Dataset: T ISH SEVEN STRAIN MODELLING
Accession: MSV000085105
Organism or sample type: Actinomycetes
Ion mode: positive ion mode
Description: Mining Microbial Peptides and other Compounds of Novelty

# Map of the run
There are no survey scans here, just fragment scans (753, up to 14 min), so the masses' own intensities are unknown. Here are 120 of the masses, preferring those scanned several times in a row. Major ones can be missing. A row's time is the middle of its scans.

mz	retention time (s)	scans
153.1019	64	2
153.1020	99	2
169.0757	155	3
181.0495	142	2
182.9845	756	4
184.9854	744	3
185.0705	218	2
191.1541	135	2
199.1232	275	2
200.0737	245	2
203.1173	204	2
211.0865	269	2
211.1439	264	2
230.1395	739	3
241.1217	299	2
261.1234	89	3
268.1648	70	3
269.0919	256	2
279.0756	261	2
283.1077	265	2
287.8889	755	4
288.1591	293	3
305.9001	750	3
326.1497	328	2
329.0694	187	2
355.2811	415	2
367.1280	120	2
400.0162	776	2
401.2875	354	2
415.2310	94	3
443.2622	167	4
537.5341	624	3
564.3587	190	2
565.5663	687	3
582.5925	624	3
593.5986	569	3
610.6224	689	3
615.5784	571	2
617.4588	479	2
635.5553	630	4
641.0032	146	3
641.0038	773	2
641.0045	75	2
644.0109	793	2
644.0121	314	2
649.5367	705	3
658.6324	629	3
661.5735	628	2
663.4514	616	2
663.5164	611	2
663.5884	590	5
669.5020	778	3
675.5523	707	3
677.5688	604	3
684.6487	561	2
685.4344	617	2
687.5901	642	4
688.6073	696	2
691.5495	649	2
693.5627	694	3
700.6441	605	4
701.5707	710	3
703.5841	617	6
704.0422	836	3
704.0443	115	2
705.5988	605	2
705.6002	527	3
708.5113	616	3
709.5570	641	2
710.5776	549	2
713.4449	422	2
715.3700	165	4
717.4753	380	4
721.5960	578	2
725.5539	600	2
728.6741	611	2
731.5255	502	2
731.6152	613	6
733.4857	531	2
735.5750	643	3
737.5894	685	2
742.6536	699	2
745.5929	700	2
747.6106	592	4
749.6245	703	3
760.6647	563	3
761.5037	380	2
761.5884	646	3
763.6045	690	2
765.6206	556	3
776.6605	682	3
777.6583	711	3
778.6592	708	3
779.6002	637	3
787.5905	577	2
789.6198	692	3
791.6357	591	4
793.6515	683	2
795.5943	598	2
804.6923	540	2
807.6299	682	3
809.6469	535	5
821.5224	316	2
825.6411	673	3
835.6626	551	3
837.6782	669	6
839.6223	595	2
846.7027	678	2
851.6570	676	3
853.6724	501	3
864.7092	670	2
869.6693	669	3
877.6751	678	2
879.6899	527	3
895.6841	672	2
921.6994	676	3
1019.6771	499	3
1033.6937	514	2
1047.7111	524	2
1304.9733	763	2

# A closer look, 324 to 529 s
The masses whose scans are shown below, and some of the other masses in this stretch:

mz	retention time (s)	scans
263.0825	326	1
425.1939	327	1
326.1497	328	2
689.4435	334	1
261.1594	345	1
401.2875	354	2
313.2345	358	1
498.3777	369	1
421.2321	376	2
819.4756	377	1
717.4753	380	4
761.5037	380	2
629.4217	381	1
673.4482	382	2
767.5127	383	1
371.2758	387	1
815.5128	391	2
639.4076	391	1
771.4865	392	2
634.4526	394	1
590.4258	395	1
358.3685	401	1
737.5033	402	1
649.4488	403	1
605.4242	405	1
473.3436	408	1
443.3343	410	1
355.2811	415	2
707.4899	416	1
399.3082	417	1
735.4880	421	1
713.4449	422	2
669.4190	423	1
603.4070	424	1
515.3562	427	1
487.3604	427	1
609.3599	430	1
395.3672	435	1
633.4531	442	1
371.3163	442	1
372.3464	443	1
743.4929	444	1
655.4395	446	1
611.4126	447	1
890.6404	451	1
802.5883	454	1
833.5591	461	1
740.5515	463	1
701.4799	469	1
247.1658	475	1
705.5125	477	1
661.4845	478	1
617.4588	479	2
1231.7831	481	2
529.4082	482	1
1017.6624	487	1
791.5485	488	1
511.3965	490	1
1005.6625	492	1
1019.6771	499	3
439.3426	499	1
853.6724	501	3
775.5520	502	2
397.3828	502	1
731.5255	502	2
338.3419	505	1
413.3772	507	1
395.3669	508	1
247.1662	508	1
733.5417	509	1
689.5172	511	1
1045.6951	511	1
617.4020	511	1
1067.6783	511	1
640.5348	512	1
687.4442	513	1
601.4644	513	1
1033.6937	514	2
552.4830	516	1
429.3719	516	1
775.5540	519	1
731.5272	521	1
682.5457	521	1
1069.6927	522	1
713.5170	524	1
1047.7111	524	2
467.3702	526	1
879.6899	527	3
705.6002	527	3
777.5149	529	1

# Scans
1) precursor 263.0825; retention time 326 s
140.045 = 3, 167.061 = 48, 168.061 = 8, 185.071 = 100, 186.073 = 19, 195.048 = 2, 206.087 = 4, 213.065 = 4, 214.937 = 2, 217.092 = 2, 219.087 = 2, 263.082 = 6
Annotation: Tentative formulas, best first: C13H15N2O2S+ 0.10.

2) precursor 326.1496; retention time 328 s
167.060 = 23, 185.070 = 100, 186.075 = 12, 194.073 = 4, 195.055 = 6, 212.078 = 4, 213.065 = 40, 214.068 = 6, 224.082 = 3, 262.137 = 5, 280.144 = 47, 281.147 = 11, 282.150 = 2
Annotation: Tentatively CC(C)CC(NC(=O)c1cc2c(cn1)[nH]c1ccccc12)C(=O)O or a related isomer (C18H19N3O3, [M+H]+). Likely class: Carboxylic acids and derivatives.
Possible structures for C18H19N3O3 [M+H]+ (probability):
  43% CC(C)CC(NC(=O)c1cc2c(cn1)[nH]c1ccccc12)C(=O)O
  7% CCC(C)C(NC(=O)c1cc2c(cn1)[nH]c1ccccc12)C(=O)O
  50% none of these
Peak assignments:
  m/z 167.060 C11H7N2+ loss of C7H13NO3
  m/z 185.070 C11H9N2O+ loss of C7H11NO2
  m/z 195.055 C12H7N2O+ loss of C6H13NO2
  m/z 213.065 C12H9N2O2+ loss of C6H11NO
  m/z 280.144 C17H18N3O+ loss of CH2O2

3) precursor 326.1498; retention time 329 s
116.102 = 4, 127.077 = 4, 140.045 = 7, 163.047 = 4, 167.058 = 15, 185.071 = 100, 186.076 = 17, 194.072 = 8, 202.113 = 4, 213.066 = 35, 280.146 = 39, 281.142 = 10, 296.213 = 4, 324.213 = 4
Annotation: Tentatively CC(C)CC(NC(=O)c1cc2c(cn1)[nH]c1ccccc12)C(=O)O or a related isomer (C18H19N3O3, [M+H]+).
Possible structures for C18H19N3O3 [M+H]+ (probability):
  41% CC(C)CC(NC(=O)c1cc2c(cn1)[nH]c1ccccc12)C(=O)O
  7% CCC(C)C(NC(=O)c1cc2c(cn1)[nH]c1ccccc12)C(=O)O
  52% none of these
Peak assignments:
  m/z 140.045 C5H6N3O2+ loss of C13H14O
  m/z 185.071 C11H9N2O+ loss of C7H11NO2
  m/z 194.072 C12H8N3+ loss of C6H12O3
  m/z 213.066 C12H9N2O2+ loss of C6H11NO
  m/z 280.146 C17H18N3O+ loss of CH2O2

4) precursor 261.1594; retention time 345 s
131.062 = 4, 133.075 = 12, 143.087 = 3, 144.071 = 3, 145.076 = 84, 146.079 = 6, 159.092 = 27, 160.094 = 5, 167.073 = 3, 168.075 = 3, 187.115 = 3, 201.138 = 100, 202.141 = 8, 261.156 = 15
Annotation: Likely formula C15H20N2O2 ([M+H]+, ion C15H21N2O2+).
Peak assignments:
  m/z 133.075 C8H9N2+ loss of C7H12O2
  m/z 145.076 C9H9N2+ loss of C6H12O2
  m/z 159.092 C10H11N2+ loss of C5H10O2
  m/z 201.138 C13H17N2+ loss of C2H4O2
  m/z 261.156 C15H21N2O2+ (precursor)

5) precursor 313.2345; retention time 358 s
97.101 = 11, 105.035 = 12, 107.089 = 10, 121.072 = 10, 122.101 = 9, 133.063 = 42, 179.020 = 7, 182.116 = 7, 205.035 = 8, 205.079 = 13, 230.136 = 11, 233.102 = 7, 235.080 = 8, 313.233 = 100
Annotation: Low-mass fragments fit 97.101 C7H13+.

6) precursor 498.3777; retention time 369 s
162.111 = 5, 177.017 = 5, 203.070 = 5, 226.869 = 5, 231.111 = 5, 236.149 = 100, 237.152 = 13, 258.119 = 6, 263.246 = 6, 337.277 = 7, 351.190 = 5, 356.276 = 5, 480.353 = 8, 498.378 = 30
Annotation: Tentative composition C28H52NO6+.
Peak assignments:
  m/z 177.017 C9H5O4+
  m/z 203.070 C12H11O3+
  m/z 236.149 C10H22NO5+
  m/z 498.378 C28H52NO6+ (precursor)

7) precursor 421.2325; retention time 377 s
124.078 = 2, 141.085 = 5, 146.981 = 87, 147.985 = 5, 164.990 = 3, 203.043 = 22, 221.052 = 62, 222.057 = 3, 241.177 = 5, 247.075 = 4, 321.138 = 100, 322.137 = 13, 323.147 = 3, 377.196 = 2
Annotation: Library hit: Tri(butoxyethyl)phosphate; C18H39O7P; [M+Na]+; CCCCOCCOP(=O)(OCCOCCCC)OCCOCCCC. Compound class: Organic acids and derivatives > Organic phosphoric acids and derivatives.
Peak assignments:
  m/z 146.981 C2H5NaO4P+
  m/z 203.043 C6H13NaO4P+
  m/z 241.177 C12H26NaO3+ loss of C6H13O4P

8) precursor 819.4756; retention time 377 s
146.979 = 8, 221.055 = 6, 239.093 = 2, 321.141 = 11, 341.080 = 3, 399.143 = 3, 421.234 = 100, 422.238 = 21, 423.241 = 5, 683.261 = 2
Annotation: Elutes with scan 7, and the two masses fit one molecule, C18H39O7P, as [M+Na]+ there and [2M+Na]+ here. So this ion is probably C36H78NaO14P2+.

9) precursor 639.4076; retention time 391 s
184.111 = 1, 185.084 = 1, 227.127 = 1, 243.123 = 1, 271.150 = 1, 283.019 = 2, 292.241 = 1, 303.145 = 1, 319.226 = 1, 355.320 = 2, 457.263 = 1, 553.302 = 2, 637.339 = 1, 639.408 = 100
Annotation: [M+Na]+ of C33H60O10; best candidate, uncertain: Nonoxynol-9, CCCCCCCCCc1ccc(OCCOCCOCCOCCOCCOCCOCCOCCOCCO)cc1. Likely class: Phenol ethers. This ion alone may not settle the call.
Peak assignments:
  m/z 227.127 C12H19O4+
  m/z 243.123 C12H19O5+
  m/z 271.150 C12H24NaO5+
  m/z 303.145 C14H23O7+
  m/z 355.320 C22H43O3+
  m/z 639.408 C33H60NaO10+ (precursor)

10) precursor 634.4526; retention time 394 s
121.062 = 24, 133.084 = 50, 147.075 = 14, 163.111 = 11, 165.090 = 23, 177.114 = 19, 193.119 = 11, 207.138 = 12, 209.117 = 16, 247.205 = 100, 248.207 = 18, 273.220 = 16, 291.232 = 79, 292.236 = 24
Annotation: Appears at about the same time as scan 9, and the two masses fit one molecule, C33H60O10, as [M+Na]+ there and [M+NH4]+ here. [M+NH4]+ of C33H60O10; best candidate, uncertain: Nonoxynol-9, CCCCCCCCCc1ccc(OCCOCCOCCOCCOCCOCCOCCOCCOCCO)cc1. Likely class: Phenol ethers.
Possible structures for C33H60O10 [M+NH4]+ (probability):
  51% Nonoxynol-9, CCCCCCCCCc1ccc(OCCOCCOCCOCCOCCOCCOCCOCCOCCO)cc1
  7% CCC(C)CCC(CC)c1ccc(OCCOCCOCCOCCOCCOCCOCCOCCOCCO)cc1
  6% CCC(C)CC(C)(CC)c1ccc(OCCOCCOCCOCCOCCOCCOCCOCCOCCO)cc1
  5% CCCCCCC(C)(C)c1ccc(OCCOCCOCCOCCOCCOCCOCCOCCOCCO)cc1
  31% none of these
Peak assignments:
  m/z 133.084 C6H13O3+
  m/z 163.111 C11H15O+
  m/z 165.090 C10H13O2+
  m/z 207.138 C13H19O2+
  m/z 209.117 C12H17O3+
  m/z 247.205 C17H27O+
  m/z 273.220 C19H29O+
  m/z 291.232 C19H31O2+

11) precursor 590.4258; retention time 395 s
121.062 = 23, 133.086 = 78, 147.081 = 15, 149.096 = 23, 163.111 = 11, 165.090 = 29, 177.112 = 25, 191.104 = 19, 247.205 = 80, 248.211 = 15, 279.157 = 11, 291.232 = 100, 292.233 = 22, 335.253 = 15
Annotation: Tentatively CCCCCCCCCc1ccc(OCCOCCOCCOCCOCCOCCOCCOCCO)cc1 or a related isomer (C31H56O9, [M+NH4]+). Likely class: Benzene and substituted derivatives.
Possible structures for C31H56O9 [M+NH4]+ (probability):
  19% CCCCCCC(C)(C)c1ccc(OCCOCCOCCOCCOCCOCCOCCOCCO)cc1
  19% CCCCCCCCCc1ccc(OCCOCCOCCOCCOCCOCCOCCOCCO)cc1
  62% none of these
Peak assignments:
  m/z 147.081 C10H11O+
  m/z 149.096 C10H13O+
  m/z 163.111 C11H15O+
  m/z 165.090 C10H13O2+
  m/z 247.205 C17H27O+
  m/z 279.157 C16H23O4+
  m/z 291.232 C19H31O2+

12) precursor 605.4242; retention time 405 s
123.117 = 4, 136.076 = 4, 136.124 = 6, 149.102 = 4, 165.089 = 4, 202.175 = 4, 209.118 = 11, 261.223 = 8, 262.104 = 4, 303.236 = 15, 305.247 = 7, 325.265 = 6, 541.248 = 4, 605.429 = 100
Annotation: Low-mass fragments fit 136.076 C8H10NO+, 123.117 C9H15+. Possible markers: 136.076 (tyrosine immonium).

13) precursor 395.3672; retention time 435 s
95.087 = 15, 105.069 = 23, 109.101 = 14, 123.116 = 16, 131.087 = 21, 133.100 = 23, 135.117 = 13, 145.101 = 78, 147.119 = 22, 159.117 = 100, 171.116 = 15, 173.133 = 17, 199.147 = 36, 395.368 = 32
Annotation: Tentative composition C29H47+. Likely class: Steroids and steroid derivatives.
Peak assignments:
  m/z 105.069 C8H9+
  m/z 109.101 C8H13+
  m/z 123.116 C9H15+
  m/z 131.087 C10H11+
  m/z 133.100 C10H13+
  m/z 135.117 C10H15+
  m/z 145.101 C11H13+
  m/z 159.117 C12H15+
  m/z 171.116 C13H15+
  m/z 173.133 C13H17+
  m/z 199.147 C15H19+ loss of C14H28
  m/z 395.368 C29H47+ (precursor)

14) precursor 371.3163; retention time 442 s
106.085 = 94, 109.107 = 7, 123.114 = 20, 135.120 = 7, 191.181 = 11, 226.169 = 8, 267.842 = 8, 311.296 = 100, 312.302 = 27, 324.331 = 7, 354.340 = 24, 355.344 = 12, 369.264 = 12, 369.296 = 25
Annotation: Tentative composition C22H43O4+. Much of the strong signal is not assigned to this ion.

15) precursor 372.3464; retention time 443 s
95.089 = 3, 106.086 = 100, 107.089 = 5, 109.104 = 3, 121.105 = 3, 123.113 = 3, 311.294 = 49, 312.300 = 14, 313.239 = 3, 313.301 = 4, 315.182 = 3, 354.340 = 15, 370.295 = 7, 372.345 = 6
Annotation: Tentative composition C22H46NO3+. The call may need more than this one scan.
Peak assignments:
  m/z 106.086 C4H12NO2+
  m/z 311.294 C20H39O2+ loss of C2H7NO
  m/z 372.345 C22H46NO3+ (precursor)

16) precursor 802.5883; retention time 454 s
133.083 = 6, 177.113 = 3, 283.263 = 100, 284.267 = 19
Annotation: [M+NH4]+ of C40H80O14; probably CCCCCCCCCCCCCCCC(=O)OCCOCCOCCOCCOCCOCCOCCOCCOCCOCCOCCOCCO or a near isomer. Likely class: Fatty Acyls.
Peak assignments:
  m/z 283.263 C18H35O2+

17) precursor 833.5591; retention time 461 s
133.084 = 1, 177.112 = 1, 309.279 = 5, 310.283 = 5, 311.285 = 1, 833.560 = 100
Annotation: Tentative composition C42H82NaO14+. This ion alone may not settle the call.

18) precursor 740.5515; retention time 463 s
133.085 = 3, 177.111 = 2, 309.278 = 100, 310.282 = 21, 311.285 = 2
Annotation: Likely formula C38H74O12 ([M+NH4]+, ion C38H78NO12+). Likely class: Fatty Acyls.
Possible structures for C38H74O12 [M+NH4]+ (probability):
  22% CCCCCCCCC=CCCCCCCCC(=O)OCCOCCOCCOCCOCCOCCOCCOCCOCCOCCO (in silico)
  78% none of these
Peak assignments:
  m/z 309.278 C20H37O2+

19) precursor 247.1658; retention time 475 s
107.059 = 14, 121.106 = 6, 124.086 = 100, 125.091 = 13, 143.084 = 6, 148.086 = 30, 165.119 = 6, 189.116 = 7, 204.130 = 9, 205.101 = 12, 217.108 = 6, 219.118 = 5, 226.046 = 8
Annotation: The ion is C12H19N6+. This scan alone may not settle the call.
Peak assignments:
  m/z 107.059 C6H7N2+ loss of C6H12N4
  m/z 124.086 C6H10N3+ loss of C6H9N3
  m/z 148.086 C8H10N3+ loss of C4H9N3

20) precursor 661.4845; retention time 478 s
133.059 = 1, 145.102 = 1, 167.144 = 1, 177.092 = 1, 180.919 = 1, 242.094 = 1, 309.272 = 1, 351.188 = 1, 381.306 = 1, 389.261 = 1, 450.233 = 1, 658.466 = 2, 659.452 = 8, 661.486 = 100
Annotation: Low-mass fragments fit 167.144 C11H19O+, 145.102 C11H13+.

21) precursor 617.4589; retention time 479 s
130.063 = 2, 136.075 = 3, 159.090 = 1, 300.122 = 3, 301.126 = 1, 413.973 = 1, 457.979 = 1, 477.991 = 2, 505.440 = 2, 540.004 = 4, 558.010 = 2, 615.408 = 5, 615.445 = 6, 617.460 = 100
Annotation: Tentative composition C32H66NaO9+. This ion alone may not settle the call.

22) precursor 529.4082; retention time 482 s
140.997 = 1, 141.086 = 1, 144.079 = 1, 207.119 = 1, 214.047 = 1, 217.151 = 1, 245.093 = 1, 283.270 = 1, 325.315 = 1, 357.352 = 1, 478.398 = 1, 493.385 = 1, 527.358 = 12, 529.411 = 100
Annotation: The ion is C28H58NaO7+. This ion alone may not settle the call.

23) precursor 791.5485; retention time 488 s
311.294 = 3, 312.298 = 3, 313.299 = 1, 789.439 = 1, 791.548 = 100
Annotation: The ion is C40H80NaO13+. This ion alone may not settle the call.

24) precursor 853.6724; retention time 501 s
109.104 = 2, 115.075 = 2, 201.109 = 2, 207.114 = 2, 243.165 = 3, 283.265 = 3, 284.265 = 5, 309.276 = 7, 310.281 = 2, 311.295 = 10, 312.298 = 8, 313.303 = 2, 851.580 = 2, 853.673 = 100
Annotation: Tentative composition C48H94NaO10+. This ion alone may not settle the call.

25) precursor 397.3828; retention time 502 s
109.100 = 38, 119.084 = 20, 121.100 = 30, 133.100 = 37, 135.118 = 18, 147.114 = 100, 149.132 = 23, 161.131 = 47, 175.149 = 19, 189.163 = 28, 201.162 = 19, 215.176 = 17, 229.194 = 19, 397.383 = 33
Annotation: The ion is C29H49+. Likely class: Steroids and steroid derivatives.
Possible structures for C29H52O2 [M+H-2H2O]+ (probability):
  6% CCC(CCC(C)C1CCC2C3CCC4CC(O)CCC4(C)C3CC(O)C12C)C(C)C
  5% Stigmastane-3,6-diol, CCC(CCC(C)C1CCC2C3CC(O)C4CC(O)CCC4(C)C3CCC12C)C(C)C
  89% none of these
Peak assignments:
  m/z 109.100 C8H13+
  m/z 119.084 C9H11+
  m/z 121.100 C9H13+
  m/z 133.100 C10H13+
  m/z 135.118 C10H15+
  m/z 149.132 C11H17+
  m/z 161.131 C12H17+
  m/z 175.149 C13H19+
  m/z 189.163 C14H21+
  m/z 201.162 C15H21+ loss of C14H28
  m/z 229.194 C17H25+ loss of C12H24
  m/z 397.383 C29H49+ (precursor)

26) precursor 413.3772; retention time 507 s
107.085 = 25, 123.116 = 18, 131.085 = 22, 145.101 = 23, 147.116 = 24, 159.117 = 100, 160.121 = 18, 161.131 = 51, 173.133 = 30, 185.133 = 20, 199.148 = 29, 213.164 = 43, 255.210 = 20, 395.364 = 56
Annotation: The ion is C29H49O+. Likely class: Steroids and steroid derivatives.
Peak assignments:
  m/z 107.085 C8H11+
  m/z 123.116 C9H15+
  m/z 131.085 C10H11+
  m/z 145.101 C11H13+
  m/z 147.116 C11H15+
  m/z 159.117 C12H15+
  m/z 161.131 C12H17+
  m/z 173.133 C13H17+
  m/z 185.133 C14H17+
  m/z 199.148 C15H19+
  m/z 213.164 C16H21+
  m/z 255.210 C19H27+ loss of C10H22O
  m/z 395.364 C29H47+ loss of H2O

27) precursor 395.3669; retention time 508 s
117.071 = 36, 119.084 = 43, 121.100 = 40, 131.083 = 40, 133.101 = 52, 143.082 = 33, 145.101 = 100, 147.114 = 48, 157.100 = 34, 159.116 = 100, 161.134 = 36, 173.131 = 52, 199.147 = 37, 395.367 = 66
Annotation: Tentative composition C29H47+. Likely class: Steroids and steroid derivatives.
Possible structures (probability):
  19% Ikshusterol, CCC(CCC(C)C1CCC2C3C(O)C=C4CC(O)CCC4(C)C3CCC12C)C(C)C as [M+H-2H2O]+
  4% Stigmast-4-ene-3,6-diol, CCC(CCC(C)C1CCC2C3CC(O)C4=CC(O)CCC4(C)C3CCC12C)C(C)C as [M+H-2H2O]+
  4% CCC(CCC(C)C1CCC2C3C=CC4=CC=CCC4(C)C3CCC12C)C(C)C as [M+H]+
  73% none of these
Peak assignments:
  m/z 117.071 C9H9+
  m/z 119.084 C9H11+
  m/z 121.100 C9H13+
  m/z 133.101 C10H13+
  m/z 145.101 C11H13+
  m/z 157.100 C12H13+
  m/z 159.116 C12H15+
  m/z 173.131 C13H17+
  m/z 199.147 C15H19+ loss of C14H28
  m/z 395.367 C29H47+ (precursor)

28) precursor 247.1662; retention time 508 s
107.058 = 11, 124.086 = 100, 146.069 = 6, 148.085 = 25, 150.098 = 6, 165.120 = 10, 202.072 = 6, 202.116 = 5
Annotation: Tentative composition C12H19N6+. This scan alone may not settle the call.
Peak assignments:
  m/z 124.086 C6H10N3+ loss of C6H9N3
  m/z 148.085 C8H10N3+ loss of C4H9N3

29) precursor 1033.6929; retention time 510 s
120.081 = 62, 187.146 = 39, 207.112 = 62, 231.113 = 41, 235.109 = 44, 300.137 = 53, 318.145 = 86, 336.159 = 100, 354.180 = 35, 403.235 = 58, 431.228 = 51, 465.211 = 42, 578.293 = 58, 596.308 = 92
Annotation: Low-mass fragments fit 120.081 C8H10N+. Possible markers: 120.081 (phenylalanine immonium).

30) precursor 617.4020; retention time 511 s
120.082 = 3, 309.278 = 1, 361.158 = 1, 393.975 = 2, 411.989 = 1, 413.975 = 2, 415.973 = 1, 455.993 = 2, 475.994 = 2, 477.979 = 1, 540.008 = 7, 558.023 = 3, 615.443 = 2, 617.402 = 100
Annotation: Low-mass fragments fit 120.082 C8H10N+. Possible markers: 120.082 (phenylalanine immonium).

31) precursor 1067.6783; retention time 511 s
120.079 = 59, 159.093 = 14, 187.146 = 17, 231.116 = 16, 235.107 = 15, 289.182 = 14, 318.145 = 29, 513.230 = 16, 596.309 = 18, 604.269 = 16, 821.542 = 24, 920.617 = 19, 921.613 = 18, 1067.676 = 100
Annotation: Mass differences fit C6H10O4 to 921.613.

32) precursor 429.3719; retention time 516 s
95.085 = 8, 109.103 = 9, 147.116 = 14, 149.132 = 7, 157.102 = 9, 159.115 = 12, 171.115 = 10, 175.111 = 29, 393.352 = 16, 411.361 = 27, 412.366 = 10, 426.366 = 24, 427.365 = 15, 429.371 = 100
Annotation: Likely formula C29H48O2 ([M+H]+, ion C29H49O2+).
Possible structures for C29H48O2 [M+H]+ (probability):
  32% CCC(CCC(C)C1CCC2C3C(=O)C=C4CC(O)CCC4(C)C3CCC12C)C(C)C
  14% CCC(CCC(C)C1CCC2C3C(C=O)=C4CC(O)CCC4(C)C3CCC12C)C(C)C
  11% Stigmastane-3,6-dione, CCC(CCC(C)C1CCC2C3CC(=O)C4CC(=O)CCC4(C)C3CCC12C)C(C)C
  3% CCC(CCC(C)C1CCC2C3C(=O)C(=O)C4CCCCC4(C)C3CCC12C)C(C)C
  40% none of these
Peak assignments:
  m/z 95.085 C7H11+
  m/z 147.116 C11H15+
  m/z 149.132 C11H17+
  m/z 159.115 C12H15+
  m/z 171.115 C13H15+
  m/z 175.111 C12H15O+
  m/z 393.352 C29H45+ loss of 2 H2O
  m/z 411.361 C29H47O+ loss of H2O

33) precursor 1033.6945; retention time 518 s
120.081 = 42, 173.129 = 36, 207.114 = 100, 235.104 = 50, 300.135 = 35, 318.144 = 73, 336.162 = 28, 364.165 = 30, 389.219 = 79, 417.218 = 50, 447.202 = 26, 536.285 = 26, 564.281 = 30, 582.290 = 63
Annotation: Low-mass fragments fit 120.081 C8H10N+. Possible markers: 120.081 (phenylalanine immonium).

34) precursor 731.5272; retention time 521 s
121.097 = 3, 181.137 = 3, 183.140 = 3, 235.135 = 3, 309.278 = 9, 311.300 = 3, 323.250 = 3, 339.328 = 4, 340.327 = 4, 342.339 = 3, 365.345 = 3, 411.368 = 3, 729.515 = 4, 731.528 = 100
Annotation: Tentative composition C38H76NaO11+. This ion alone may not settle the call.

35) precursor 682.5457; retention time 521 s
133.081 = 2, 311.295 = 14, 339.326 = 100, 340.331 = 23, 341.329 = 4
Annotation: Likely formula C36H72O10 ([M+NH4]+, ion C36H76NO10+). This scan alone may not settle the call.
Possible structures for C36H72O10 [M+NH4]+ (probability):
  18% CCCCCCCCCCCCCCCCCCCC(=O)OCCOCCOCCOCCOCCOCCOCCOCCO (in silico)
  3% CCCCCCCCC=CCCCCCCCCOCCOCCOCCOCCOCCOCCOCCOCCOCCO
  79% none of these
Peak assignments:
  m/z 311.295 C20H39O2+
  m/z 339.326 C22H43O2+

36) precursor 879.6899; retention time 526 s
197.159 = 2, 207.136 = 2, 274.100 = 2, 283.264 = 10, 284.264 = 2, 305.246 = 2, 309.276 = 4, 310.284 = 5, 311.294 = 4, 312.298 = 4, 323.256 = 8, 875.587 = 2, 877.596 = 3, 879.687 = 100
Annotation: No confident match or formula.

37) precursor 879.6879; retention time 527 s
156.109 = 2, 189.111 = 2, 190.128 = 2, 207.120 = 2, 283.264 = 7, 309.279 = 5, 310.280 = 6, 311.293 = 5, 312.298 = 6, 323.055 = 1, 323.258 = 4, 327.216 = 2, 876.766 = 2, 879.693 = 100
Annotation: No annotation.

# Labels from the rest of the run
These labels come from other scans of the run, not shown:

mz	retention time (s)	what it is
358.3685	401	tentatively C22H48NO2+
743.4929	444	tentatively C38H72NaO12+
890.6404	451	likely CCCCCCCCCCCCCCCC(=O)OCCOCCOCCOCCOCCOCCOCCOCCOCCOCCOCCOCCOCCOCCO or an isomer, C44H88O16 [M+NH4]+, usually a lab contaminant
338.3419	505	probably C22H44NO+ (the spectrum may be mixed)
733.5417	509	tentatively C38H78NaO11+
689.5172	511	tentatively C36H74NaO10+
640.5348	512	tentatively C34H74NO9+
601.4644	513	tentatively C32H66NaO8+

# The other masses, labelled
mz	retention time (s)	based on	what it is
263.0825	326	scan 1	no label
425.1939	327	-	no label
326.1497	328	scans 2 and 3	tentatively CC(C)CC(NC(=O)c1cc2c(cn1)[nH]c1ccccc12)C(=O)O or an isomer, C18H19N3O3 [M+H]+
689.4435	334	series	probably an ethoxylated polymer, one of a series 44.026 Da apart in neutral mass
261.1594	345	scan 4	probably C15H20N2O2 [M+H]+
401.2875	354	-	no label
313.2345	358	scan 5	no label
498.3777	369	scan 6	tentatively C28H52NO6+
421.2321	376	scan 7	putatively Tri(butoxyethyl)phosphate, C18H39O7P [M+Na]+, usually a lab contaminant
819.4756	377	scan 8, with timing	probably [2M+Na]+ of the molecule that gives 421.2321 (putatively Tri(butoxyethyl)phosphate), usually a lab contaminant
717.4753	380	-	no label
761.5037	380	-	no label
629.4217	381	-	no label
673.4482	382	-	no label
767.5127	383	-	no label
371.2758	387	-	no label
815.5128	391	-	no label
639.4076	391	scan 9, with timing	probably [M+Na]+ of the molecule that gives 634.4526 (tentatively Nonoxynol-9), usually a lab contaminant
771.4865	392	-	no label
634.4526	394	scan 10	tentatively Nonoxynol-9, C33H60O10 [M+NH4]+, usually a lab contaminant
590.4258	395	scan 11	tentatively CCCCCCCCCc1ccc(OCCOCCOCCOCCOCCOCCOCCOCCO)cc1 or an isomer, C31H56O9 [M+NH4]+, usually a lab contaminant
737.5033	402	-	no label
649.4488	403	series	probably an ethoxylated polymer, one of a series 44.026 Da apart in neutral mass
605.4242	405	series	probably an ethoxylated polymer, one of a series 44.026 Da apart in neutral mass
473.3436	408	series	probably an ethoxylated polymer, one of a series 44.026 Da apart in neutral mass
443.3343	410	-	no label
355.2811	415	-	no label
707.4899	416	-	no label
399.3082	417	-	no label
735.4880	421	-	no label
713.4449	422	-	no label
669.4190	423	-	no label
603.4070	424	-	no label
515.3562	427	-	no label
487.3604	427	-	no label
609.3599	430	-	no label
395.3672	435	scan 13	tentatively C29H47+
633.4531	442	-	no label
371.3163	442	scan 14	tentatively C22H43O4+ (the spectrum may be mixed)
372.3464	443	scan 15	tentatively C22H46NO3+
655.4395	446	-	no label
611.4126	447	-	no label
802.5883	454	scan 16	likely CCCCCCCCCCCCCCCC(=O)OCCOCCOCCOCCOCCOCCOCCOCCOCCOCCOCCOCCO or an isomer, C40H80O14 [M+NH4]+, usually a lab contaminant
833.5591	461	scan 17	tentatively C42H82NaO14+
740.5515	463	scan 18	probably C38H74O12 [M+NH4]+
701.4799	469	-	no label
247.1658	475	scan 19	probably C12H19N6+
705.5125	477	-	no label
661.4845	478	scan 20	no label
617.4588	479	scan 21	tentatively C32H66NaO9+
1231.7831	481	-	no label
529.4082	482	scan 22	probably C28H58NaO7+
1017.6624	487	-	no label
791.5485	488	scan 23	probably C40H80NaO13+
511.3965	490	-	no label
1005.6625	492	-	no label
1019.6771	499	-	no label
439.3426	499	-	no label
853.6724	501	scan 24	tentatively C48H94NaO10+
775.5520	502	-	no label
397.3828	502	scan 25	C29H49+
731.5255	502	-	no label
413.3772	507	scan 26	C29H49O+
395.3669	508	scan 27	tentatively C29H47+
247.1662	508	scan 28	tentatively C12H19N6+
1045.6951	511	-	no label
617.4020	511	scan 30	no label
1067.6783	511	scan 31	no label
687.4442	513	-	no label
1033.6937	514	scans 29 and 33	no label
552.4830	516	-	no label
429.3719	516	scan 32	probably C29H48O2 [M+H]+
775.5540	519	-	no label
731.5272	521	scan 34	tentatively C38H76NaO11+
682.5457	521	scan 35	probably C36H72O10 [M+NH4]+
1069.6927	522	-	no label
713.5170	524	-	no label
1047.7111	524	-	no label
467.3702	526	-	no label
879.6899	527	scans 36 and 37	no label
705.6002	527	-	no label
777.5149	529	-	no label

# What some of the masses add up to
- At 376 s, 2 masses probably come from one molecule, putatively Tri(butoxyethyl)phosphate (C18H39O7P), usually a lab contaminant: 421.2321 [M+Na]+ and 819.4756 [2M+Na]+.
- At 394 s, 2 masses probably come from one molecule, tentatively Nonoxynol-9 (C33H60O10), usually a lab contaminant: 634.4526 [M+NH4]+ and 639.4076 [M+Na]+.